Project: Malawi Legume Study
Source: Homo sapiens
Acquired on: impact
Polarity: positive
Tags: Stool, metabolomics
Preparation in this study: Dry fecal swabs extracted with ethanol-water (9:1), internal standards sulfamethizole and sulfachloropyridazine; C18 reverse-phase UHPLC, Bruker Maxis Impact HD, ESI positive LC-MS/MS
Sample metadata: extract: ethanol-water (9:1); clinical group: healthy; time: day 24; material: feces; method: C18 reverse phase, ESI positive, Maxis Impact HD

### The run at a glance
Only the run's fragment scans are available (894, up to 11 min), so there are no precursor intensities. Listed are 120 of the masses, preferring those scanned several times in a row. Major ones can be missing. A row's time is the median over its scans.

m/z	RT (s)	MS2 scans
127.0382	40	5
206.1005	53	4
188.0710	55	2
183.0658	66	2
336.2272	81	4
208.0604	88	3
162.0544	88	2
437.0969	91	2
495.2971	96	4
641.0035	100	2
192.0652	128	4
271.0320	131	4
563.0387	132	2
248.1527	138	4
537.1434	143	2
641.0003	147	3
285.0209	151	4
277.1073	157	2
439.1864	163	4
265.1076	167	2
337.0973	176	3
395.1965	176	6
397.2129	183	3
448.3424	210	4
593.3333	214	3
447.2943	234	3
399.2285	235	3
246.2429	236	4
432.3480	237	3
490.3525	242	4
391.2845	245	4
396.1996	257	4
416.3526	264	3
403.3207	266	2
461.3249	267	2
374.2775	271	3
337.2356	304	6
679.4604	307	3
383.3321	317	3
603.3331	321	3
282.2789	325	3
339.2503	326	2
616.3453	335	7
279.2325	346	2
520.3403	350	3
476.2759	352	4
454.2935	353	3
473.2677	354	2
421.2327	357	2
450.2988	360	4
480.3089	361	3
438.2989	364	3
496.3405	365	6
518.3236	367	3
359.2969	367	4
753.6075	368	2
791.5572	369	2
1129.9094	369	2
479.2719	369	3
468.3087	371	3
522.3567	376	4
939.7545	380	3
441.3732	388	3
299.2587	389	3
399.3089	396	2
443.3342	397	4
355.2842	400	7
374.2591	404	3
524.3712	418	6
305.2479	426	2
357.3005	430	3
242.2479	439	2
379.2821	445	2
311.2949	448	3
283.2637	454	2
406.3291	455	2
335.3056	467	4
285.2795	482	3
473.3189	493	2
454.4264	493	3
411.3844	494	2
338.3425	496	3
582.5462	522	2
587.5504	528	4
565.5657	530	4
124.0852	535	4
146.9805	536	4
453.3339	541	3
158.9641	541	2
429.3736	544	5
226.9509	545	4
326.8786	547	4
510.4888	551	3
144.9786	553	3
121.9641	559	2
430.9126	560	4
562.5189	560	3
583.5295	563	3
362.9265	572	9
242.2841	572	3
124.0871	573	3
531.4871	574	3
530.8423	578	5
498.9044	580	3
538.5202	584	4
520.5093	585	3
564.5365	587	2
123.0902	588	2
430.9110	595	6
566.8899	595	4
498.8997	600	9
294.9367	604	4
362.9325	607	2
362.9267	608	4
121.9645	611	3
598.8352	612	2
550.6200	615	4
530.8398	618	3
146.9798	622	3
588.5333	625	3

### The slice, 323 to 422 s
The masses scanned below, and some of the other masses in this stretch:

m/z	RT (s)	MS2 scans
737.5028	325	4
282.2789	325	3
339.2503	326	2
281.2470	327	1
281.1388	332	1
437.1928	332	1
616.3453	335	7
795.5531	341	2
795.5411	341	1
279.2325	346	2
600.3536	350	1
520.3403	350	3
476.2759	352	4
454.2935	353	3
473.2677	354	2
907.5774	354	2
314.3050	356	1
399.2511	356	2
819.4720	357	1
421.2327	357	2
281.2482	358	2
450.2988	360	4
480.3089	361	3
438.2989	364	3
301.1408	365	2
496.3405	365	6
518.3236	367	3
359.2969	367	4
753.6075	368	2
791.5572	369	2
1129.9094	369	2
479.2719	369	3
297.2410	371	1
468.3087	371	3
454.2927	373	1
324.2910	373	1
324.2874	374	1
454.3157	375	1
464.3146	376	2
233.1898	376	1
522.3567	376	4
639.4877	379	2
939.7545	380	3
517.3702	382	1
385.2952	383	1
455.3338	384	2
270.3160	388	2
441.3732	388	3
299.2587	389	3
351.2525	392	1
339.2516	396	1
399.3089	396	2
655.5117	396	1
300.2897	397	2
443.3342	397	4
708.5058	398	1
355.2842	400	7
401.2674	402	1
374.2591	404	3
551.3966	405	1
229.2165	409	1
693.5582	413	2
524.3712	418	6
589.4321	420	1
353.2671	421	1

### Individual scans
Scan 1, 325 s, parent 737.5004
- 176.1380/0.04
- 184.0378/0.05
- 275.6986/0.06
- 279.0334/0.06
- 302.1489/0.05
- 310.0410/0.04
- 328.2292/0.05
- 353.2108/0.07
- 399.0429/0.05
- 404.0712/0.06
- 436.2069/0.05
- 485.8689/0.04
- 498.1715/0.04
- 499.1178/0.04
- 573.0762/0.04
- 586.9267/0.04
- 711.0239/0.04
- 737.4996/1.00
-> Best ion formula, uncertain: C36H74NaO13+. This ion alone may not settle the call.

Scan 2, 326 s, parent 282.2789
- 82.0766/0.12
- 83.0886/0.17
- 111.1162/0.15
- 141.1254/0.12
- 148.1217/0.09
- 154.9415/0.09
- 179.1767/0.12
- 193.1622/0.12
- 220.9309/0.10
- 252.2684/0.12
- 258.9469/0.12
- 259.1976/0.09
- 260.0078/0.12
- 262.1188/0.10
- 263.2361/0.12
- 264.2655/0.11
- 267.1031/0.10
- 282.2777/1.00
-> Best ion formula, uncertain: C18H36NO+.

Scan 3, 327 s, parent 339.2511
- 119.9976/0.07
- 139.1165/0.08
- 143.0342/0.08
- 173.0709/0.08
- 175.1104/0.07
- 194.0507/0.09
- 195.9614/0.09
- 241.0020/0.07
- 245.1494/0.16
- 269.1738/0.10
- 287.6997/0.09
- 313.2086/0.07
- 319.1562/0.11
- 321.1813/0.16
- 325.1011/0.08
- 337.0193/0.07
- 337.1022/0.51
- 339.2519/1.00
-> Best ion formula, uncertain: C18H36NaO4+. This scan alone may not settle the call.

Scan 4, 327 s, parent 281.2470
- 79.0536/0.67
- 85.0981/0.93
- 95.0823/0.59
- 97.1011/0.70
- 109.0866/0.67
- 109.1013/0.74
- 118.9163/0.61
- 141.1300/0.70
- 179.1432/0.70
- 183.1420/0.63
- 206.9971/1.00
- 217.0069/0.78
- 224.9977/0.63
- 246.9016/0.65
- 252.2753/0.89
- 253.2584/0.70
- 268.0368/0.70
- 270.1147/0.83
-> Best ion formula, uncertain: C18H33O2+. Much of the strong signal is not assigned to this ion.

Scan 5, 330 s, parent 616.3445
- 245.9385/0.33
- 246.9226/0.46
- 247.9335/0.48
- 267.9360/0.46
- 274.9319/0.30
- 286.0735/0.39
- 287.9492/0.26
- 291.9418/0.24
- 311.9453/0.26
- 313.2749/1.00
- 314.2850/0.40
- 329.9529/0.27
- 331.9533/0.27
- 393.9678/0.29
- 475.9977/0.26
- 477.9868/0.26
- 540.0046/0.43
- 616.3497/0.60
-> Best ion formula, uncertain: C27H55NO12P+. This scan alone may not settle the call.

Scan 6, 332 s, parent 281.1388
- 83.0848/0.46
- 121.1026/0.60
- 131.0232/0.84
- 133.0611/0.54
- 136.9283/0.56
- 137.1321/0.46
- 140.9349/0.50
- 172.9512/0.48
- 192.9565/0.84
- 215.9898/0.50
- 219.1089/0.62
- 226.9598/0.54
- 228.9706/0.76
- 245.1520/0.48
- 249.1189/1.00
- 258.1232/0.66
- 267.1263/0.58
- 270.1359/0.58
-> Best ion formula, uncertain: C15H21O5+. This scan alone may not settle the call. Much of the strong signal is not assigned to this ion.

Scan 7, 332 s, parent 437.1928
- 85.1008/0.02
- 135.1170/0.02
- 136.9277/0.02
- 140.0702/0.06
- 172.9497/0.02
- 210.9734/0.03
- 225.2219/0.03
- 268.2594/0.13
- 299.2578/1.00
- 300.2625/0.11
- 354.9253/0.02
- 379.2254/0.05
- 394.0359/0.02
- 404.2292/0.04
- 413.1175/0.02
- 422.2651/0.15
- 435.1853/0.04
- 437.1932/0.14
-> Best ion formula, uncertain: C24H30NaO6+. This scan alone may not settle the call. Much of the strong signal is not assigned to this ion.

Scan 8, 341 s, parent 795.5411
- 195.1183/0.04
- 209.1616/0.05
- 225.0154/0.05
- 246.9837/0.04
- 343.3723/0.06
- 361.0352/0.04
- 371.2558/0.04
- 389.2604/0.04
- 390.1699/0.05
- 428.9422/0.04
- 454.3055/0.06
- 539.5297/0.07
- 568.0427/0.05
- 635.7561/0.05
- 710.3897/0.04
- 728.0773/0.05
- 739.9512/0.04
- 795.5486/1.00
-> Best ion formula, uncertain: C39H80NaO14+. This ion alone may not settle the call.

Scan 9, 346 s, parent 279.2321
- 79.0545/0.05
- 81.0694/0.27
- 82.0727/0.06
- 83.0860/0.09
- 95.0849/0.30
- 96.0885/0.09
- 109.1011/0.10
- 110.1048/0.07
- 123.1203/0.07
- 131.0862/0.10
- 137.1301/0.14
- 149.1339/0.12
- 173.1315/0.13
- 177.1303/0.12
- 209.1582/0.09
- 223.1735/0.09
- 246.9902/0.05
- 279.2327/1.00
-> Ion formula C18H31O2+; adduct and structure open.

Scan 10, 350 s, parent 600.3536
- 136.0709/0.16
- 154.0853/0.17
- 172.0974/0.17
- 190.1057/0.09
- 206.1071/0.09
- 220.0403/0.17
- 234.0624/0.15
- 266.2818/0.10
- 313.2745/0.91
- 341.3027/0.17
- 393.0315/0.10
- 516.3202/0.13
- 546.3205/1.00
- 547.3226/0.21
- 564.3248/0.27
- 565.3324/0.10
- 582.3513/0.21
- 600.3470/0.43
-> Best ion formula, uncertain: C34H50NO8+.
Peak assignments: 154.0853: C8H12NO2+; 172.0974: C8H14NO3+; 234.0624: C8H12NO7+; 313.2745: C19H37O3+; 341.3027: C21H41O3+; 546.3205: C34H44NO5+ (loss of 3 H2O); 600.3470: C34H50NO8+ (precursor)
Chance of each structure for C34H49NO8 [M+H]+: CNCC1=CC2CC3(O)C(C)(CCC4C5(C=O)CCC(O)C6CCC(C(C)C)CC(C(O)C43O)C65O)C2C2=CC(=O)OC12, p=15%; not listed, p=85%

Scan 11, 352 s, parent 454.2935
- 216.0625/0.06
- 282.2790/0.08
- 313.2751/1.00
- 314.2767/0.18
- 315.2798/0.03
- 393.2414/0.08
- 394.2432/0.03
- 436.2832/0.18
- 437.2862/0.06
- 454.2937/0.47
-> Level 3: LPE 16:0 | C21H44NO7P | [M+H]+.
Peak assignments: 216.0625: C5H15NO6P+; 282.2790: C18H36NO+ (loss of C3H9O6P); 313.2751: C19H37O3+ (loss of C2H8NO4P); 393.2414: C19H38O6P+ (loss of C2H7NO); 436.2832: C21H43NO6P+ (loss of H2O); 454.2937: C21H45NO7P+ (precursor)

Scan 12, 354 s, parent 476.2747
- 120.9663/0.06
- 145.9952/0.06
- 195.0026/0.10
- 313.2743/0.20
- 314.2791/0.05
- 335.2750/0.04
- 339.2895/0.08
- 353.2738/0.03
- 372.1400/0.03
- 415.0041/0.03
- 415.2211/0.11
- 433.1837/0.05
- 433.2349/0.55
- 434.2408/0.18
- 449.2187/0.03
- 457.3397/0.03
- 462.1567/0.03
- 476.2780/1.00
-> Appears at about the same time as scan 11, and together they fit one molecule, C21H44NO7P, as [M+H]+ there and [M+Na]+ here. A weak lead: LPE 16:0, C21H44NO7P, [M+Na]+.
Peak assignments: 195.0026: C3H9NaO6P+; 313.2743: C19H37O3+ (loss of C2H7NNaO4P); 339.2895: C19H40NaO3+ (loss of C2H4NO4P); 415.2211: C19H37NaO6P+ (loss of C2H7NO); 433.2349: C19H39NaO7P+ (loss of C2H5N); 476.2780: C21H44NNaO7P+ (precursor)

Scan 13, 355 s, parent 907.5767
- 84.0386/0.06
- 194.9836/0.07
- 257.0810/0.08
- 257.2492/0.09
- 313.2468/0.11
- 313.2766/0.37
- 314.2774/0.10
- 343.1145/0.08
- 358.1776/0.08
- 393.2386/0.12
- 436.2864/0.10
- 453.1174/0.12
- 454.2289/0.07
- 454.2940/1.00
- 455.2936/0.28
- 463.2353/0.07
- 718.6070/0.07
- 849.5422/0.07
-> Elutes with scan 11, and together they fit one molecule, C21H44NO7P, as [M+H]+ there and [2M+H]+ here. The ion is then C42H89N2O14P2+.
Peak assignments: 257.2492: C16H33O2+; 313.2468: C17H33N2O3+; 849.5422: C39H83N2O13P2+ (loss of C3H6O)

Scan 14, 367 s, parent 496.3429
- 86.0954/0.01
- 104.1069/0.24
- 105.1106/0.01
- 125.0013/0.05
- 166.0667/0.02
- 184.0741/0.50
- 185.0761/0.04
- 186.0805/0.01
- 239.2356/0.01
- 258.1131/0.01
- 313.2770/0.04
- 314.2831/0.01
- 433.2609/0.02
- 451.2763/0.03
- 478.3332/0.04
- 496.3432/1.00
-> LPC 16:0, C24H50NO7P, [M+H]+; lysophosphatidylcholine by its class-specific fragments.
Peak assignments: 104.1069: C5H14NO+; 184.0741: C5H15NO4P+; 478.3332: C24H49NO6P+ (loss of H2O); 496.3432: C24H51NO7P+ (precursor)

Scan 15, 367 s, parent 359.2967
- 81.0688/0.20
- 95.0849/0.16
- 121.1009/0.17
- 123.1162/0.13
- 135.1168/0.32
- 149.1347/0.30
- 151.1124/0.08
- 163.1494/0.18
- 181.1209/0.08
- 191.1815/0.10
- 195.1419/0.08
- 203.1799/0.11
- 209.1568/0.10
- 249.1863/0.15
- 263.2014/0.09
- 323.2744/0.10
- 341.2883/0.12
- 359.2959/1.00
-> Ion formula C24H39O2+; adduct and structure open.
Peak assignments: 81.0688: C6H9+; 95.0849: C7H11+; 121.1009: C9H13+; 123.1162: C9H15+; 135.1168: C10H15+; 151.1124: C10H15O+; 163.1494: C12H19+ (loss of C12H20O2); 203.1799: C15H23+ (loss of C9H16O2); 249.1863: C16H25O2+ (loss of C8H14); 263.2014: C17H27O2+ (loss of C7H12); 323.2744: C24H35+ (loss of 2 H2O); 359.2959: C24H39O2+ (precursor)

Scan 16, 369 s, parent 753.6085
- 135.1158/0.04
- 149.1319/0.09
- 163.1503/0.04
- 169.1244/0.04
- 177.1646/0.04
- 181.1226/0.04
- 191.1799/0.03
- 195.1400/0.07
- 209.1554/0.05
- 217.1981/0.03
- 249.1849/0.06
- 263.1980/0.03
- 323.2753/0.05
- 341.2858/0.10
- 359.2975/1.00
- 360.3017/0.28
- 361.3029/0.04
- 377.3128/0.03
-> Ion formula C48H81O6+; adduct and structure open.
Peak assignments: 135.1158: C10H15+; 149.1319: C11H17+; 181.1226: C11H17O2+; 209.1554: C13H21O2+; 249.1849: C16H25O2+; 323.2753: C24H35+; 341.2858: C24H37O+; 359.2975: C24H39O2+

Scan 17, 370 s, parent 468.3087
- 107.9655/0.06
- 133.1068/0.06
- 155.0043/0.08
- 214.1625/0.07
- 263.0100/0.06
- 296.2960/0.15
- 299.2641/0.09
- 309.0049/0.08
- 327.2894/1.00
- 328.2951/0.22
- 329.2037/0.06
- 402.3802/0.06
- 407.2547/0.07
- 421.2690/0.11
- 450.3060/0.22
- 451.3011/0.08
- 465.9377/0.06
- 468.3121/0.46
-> Level 3: LPE 17:0 | C22H46NO7P | [M+H]+.
Peak assignments: 296.2960: C19H38NO+ (loss of C3H9O6P); 327.2894: C20H39O3+ (loss of C2H8NO4P); 407.2547: C20H40O6P+ (loss of C2H7NO); 421.2690: C21H42O6P+ (loss of CH5NO); 468.3121: C22H47NO7P+ (precursor)

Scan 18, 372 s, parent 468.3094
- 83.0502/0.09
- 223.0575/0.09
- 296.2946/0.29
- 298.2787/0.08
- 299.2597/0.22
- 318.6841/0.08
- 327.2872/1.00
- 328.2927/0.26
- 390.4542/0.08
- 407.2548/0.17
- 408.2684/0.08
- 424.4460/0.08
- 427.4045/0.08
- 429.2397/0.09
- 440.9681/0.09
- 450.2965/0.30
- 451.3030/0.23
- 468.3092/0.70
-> lysophosphatidylethanolamine; LPE 17:0; C22H46NO7P; [M+H]+. The spectrum gives chain length, not branching or attachment site.
Peak assignments: 83.0502: C5H7O+; 296.2946: C19H38NO+ (loss of C3H9O6P); 299.2597: C18H35O3+ (loss of C4H12NO4P); 327.2872: C20H39O3+ (loss of C2H8NO4P); 407.2548: C20H40O6P+ (loss of C2H7NO); 450.2965: C22H45NO6P+ (loss of H2O); 468.3092: C22H47NO7P+ (precursor)

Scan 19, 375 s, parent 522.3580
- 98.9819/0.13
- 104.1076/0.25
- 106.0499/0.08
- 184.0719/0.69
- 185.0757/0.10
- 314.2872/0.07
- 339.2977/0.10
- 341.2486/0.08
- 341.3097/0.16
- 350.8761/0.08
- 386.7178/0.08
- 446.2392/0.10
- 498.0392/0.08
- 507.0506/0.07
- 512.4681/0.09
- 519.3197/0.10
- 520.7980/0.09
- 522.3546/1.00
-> LPC 18:1, C26H52NO7P, [M+H]+; lysophosphatidylcholine by its class-specific fragments.
Peak assignments: 104.1076: C5H14NO+; 106.0499: C3H8NO3+; 184.0719: C5H15NO4P+; 341.2486: C23H33O2+; 522.3546: C26H53NO7P+ (precursor)

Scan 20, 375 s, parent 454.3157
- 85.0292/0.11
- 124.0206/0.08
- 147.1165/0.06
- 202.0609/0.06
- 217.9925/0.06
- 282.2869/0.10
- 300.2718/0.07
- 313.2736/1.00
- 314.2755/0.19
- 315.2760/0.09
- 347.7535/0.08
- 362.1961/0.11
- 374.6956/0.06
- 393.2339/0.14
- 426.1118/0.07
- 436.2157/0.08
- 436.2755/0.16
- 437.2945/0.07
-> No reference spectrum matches. No formula scored well. Fragments with one fitting formula: 147.1165 C11H15+, 85.0292 C4H5O2+.

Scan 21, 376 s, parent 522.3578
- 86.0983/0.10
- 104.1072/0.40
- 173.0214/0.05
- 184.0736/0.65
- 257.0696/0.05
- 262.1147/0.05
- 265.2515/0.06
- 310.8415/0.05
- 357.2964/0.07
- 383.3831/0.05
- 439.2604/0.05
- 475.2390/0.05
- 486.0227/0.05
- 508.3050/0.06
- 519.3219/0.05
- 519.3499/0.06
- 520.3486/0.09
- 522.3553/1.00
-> Lipid: LPC 18:1 (C26H52NO7P, [M+H]+).
Peak assignments: 104.1072: C5H14NO+; 173.0214: C3H10O6P+; 184.0736: C5H15NO4P+; 265.2515: C18H33O+

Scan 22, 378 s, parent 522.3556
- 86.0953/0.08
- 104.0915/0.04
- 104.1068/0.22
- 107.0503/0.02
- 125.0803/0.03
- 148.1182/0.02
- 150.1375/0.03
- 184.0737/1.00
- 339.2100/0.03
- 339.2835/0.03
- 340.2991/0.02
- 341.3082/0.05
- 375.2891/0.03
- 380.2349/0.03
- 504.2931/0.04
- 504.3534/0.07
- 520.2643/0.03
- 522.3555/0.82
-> lysophosphatidylcholine; LPC 18:1; C26H52NO7P; [M+H]+. Double-bond position and branching are not determined.
Peak assignments: 86.0953: C5H12N+; 104.1068: C5H14NO+; 184.0737: C5H15NO4P+; 522.3555: C26H53NO7P+ (precursor)

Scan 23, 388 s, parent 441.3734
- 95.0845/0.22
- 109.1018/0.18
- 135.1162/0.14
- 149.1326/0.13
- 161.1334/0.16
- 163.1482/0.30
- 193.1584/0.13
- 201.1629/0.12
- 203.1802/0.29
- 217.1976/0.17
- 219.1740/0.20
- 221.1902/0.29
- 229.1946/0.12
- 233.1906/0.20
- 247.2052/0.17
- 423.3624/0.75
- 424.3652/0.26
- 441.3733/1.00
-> Ion formula C30H49O2+; adduct and structure open.
Peak assignments: 95.0845: C7H11+; 109.1018: C8H13+; 135.1162: C10H15+; 149.1326: C11H17+; 161.1334: C12H17+; 163.1482: C12H19+; 193.1584: C13H21O+; 201.1629: C15H21+; 203.1802: C15H23+; 219.1740: C15H23O+; 221.1902: C15H25O+; 229.1946: C17H25+; 233.1906: C16H25O+; 247.2052: C17H27O+ (loss of C13H22O); 423.3624: C30H47O+ (loss of H2O); 441.3733: C30H49O2+ (precursor)

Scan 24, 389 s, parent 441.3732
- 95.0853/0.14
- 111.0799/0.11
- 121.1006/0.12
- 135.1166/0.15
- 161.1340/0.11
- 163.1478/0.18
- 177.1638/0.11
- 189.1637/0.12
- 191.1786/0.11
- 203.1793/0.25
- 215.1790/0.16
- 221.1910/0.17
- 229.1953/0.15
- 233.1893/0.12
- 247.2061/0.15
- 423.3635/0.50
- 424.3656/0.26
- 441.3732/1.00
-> Ion formula C30H49O2+; adduct and structure open.
Peak assignments: 95.0853: C7H11+; 111.0799: C7H11O+; 121.1006: C9H13+; 135.1166: C10H15+; 163.1478: C12H19+; 177.1638: C13H21+; 189.1637: C14H21+; 191.1786: C14H23+; 203.1793: C15H23+; 215.1790: C16H23+; 221.1910: C15H25O+; 229.1953: C17H25+; 233.1893: C16H25O+; 247.2061: C17H27O+ (loss of C13H22O); 423.3635: C30H47O+ (loss of H2O); 441.3732: C30H49O2+ (precursor)

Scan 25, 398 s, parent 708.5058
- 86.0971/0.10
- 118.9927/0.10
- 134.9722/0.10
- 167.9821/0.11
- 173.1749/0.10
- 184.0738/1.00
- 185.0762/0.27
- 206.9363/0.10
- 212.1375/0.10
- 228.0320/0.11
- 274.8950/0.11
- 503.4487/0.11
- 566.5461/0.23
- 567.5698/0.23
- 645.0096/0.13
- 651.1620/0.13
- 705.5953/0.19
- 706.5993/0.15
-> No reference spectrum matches. No formula scored well. Fragments with one fitting formula: 173.1749 C8H21N4+, 86.0971 C5H12N+.

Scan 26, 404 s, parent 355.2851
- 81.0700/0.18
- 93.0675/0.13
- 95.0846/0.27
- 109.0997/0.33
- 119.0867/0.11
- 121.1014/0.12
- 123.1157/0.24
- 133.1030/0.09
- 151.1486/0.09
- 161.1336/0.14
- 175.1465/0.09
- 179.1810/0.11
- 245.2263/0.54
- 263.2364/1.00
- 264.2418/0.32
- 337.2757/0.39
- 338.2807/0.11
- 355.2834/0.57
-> [M+H]+ of C21H38O4. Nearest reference: MG 18:2; the fit is partial.
Peak assignments: 81.0700: C6H9+; 95.0846: C7H11+; 119.0867: C9H11+; 121.1014: C9H13+; 123.1157: C9H15+; 151.1486: C11H19+; 161.1336: C12H17+; 245.2263: C18H29+; 263.2364: C18H31O+ (loss of C3H8O3); 337.2757: C21H37O3+ (loss of H2O); 355.2834: C21H39O4+ (precursor)

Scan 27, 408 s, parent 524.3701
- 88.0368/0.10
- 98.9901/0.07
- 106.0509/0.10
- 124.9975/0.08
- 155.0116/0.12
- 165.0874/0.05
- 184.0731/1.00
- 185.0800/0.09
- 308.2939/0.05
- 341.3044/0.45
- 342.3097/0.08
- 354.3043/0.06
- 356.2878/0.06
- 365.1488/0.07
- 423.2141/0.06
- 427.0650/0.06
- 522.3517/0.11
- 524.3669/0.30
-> lysophosphatidylcholine; LPC 18:0; C26H54NO7P; [M+H]+.
Peak assignments: 106.0509: C3H8NO3+; 184.0731: C5H15NO4P+; 185.0800: C9H13O4+; 308.2939: C20H38NO+; 341.3044: C21H41O3+ (loss of C5H14NO4P); 524.3669: C26H55NO7P+ (precursor)

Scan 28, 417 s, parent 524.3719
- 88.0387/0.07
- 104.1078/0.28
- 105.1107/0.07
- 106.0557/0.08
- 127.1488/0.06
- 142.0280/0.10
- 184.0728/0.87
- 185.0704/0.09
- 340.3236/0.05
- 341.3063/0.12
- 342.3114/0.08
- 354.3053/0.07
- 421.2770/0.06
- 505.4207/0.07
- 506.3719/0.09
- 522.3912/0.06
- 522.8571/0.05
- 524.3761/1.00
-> Level 3: LPC 18:0 | C26H54NO7P | [M+H]+.
Peak assignments: 88.0387: C3H6NO2+; 104.1078: C5H14NO+; 127.1488: C9H19+; 184.0728: C5H15NO4P+; 340.3236: C21H42NO2+ (loss of C5H13O5P); 341.3063: C21H41O3+ (loss of C5H14NO4P); 524.3761: C26H55NO7P+ (precursor)

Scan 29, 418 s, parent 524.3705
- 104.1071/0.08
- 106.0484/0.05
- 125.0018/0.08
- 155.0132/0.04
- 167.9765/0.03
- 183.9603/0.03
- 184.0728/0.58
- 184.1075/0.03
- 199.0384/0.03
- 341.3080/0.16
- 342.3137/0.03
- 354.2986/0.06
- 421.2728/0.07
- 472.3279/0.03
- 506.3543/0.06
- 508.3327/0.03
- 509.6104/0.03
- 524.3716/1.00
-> LPC 18:0, C26H54NO7P, [M+H]+; lysophosphatidylcholine by its class-specific fragments.
Peak assignments: 104.1071: C5H14NO+; 184.0728: C5H15NO4P+; 354.2986: C21H40NO3+; 421.2728: C21H42O6P+ (loss of C5H13NO); 524.3716: C26H55NO7P+ (precursor)

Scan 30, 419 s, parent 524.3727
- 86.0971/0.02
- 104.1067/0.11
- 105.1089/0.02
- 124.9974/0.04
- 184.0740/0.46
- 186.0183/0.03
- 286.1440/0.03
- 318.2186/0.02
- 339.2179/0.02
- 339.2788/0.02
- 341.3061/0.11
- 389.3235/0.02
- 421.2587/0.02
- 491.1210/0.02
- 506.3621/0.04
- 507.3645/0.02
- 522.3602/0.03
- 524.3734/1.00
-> LPC 18:0, C26H54NO7P, [M+H]+; lysophosphatidylcholine by its class-specific fragments.
Peak assignments: 86.0971: C5H12N+; 104.1067: C5H14NO+; 184.0740: C5H15NO4P+; 318.2186: C16H33NO3P+; 341.3061: C21H41O3+ (loss of C5H14NO4P); 506.3621: C26H53NO6P+ (loss of H2O); 524.3734: C26H55NO7P+ (precursor)

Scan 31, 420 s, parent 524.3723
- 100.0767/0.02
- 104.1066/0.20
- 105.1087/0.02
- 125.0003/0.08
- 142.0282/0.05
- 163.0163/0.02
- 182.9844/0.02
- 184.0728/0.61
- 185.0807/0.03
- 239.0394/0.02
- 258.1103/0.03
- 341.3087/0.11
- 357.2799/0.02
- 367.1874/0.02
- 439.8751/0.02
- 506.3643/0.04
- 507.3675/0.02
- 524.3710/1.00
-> [M+H]+ of LPC 18:0, C26H54NO7P (rule-based lipid annotation). Branching and the place of the chain on the backbone are not determined.
Peak assignments: 104.1066: C5H14NO+; 125.0003: C2H6O4P+; 184.0728: C5H15NO4P+; 185.0807: C9H13O4+; 258.1103: C8H21NO6P+; 506.3643: C26H53NO6P+ (loss of H2O); 524.3710: C26H55NO7P+ (precursor)

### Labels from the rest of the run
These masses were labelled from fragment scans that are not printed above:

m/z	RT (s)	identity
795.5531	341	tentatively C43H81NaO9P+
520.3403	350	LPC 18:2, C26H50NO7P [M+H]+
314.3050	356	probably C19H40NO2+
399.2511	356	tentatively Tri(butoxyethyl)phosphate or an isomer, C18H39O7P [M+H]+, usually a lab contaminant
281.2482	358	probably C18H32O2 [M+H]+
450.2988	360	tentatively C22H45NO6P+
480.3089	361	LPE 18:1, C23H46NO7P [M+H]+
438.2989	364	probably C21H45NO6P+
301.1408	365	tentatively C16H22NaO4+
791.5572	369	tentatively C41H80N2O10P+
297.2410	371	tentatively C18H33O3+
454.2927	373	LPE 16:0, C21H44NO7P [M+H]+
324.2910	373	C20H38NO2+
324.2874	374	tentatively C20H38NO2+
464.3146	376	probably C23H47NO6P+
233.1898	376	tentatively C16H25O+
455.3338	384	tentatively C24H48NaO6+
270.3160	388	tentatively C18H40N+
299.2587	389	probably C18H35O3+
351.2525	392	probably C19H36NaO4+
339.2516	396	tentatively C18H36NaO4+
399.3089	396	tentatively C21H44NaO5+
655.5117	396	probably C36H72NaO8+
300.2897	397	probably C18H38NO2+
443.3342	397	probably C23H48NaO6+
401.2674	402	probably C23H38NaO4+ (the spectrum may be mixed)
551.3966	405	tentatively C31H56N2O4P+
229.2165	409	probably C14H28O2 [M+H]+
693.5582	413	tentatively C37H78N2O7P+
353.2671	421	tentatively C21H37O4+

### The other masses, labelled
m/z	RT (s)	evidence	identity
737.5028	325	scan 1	tentatively C36H74NaO13+
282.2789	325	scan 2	tentatively C18H36NO+
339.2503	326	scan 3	tentatively C18H36NaO4+
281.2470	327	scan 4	tentatively C18H33O2+ (the spectrum may be mixed)
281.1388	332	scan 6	tentatively C15H21O5+ (the spectrum may be mixed)
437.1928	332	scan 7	tentatively C24H30NaO6+ (the spectrum may be mixed)
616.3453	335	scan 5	tentatively C27H55NO12P+
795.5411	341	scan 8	tentatively C39H80NaO14+
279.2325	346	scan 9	probably C18H31O2+
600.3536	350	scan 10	tentatively C34H50NO8+
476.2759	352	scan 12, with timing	probably [M+Na]+ of the molecule that gives 454.2935 (LPE 16:0)
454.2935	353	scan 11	LPE 16:0, C21H44NO7P [M+H]+
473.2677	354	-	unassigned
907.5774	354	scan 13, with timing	probably [2M+H]+ of the molecule that gives 454.2935 (LPE 16:0)
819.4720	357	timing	probably [2M+Na]+ of the molecule that gives 399.2511 (tentatively Tri(butoxyethyl)phosphate or an isomer), usually a lab contaminant
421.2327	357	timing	probably [M+Na]+ of the molecule that gives 399.2511 (tentatively Tri(butoxyethyl)phosphate or an isomer), usually a lab contaminant
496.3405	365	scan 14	LPC 16:0, C24H50NO7P [M+H]+
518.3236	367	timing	probably [M+Na]+ of the molecule that gives 496.3405 (LPC 16:0)
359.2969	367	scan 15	C24H39O2+
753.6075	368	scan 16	C48H81O6+
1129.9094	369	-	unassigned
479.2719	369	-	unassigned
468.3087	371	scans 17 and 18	LPE 17:0, C22H46NO7P [M+H]+
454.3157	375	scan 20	unassigned
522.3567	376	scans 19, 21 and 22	LPC 18:1, C26H52NO7P [M+H]+
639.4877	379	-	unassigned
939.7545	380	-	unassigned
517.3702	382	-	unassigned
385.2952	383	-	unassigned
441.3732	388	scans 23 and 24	C30H49O2+
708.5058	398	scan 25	unassigned
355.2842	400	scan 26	tentatively MG 18:2 or an isomer, C21H38O4 [M+H]+
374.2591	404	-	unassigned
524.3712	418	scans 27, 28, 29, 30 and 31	LPC 18:0, C26H54NO7P [M+H]+
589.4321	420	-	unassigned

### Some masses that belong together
- At 353 s, 3 masses probably come from one molecule, LPE 16:0 (C21H44NO7P): 454.2935 [M+H]+, 476.2759 [M+Na]+ and 907.5774 [2M+H]+.
- At 356 s, 3 masses probably come from one molecule, tentatively Tri(butoxyethyl)phosphate or an isomer (C18H39O7P), usually a lab contaminant: 399.2511 [M+H]+, 421.2327 [M+Na]+ and 819.4720 [2M+Na]+.
- At 365 s, 2 masses probably come from one molecule, LPC 16:0 (C24H50NO7P): 496.3405 [M+H]+ and 518.3236 [M+Na]+.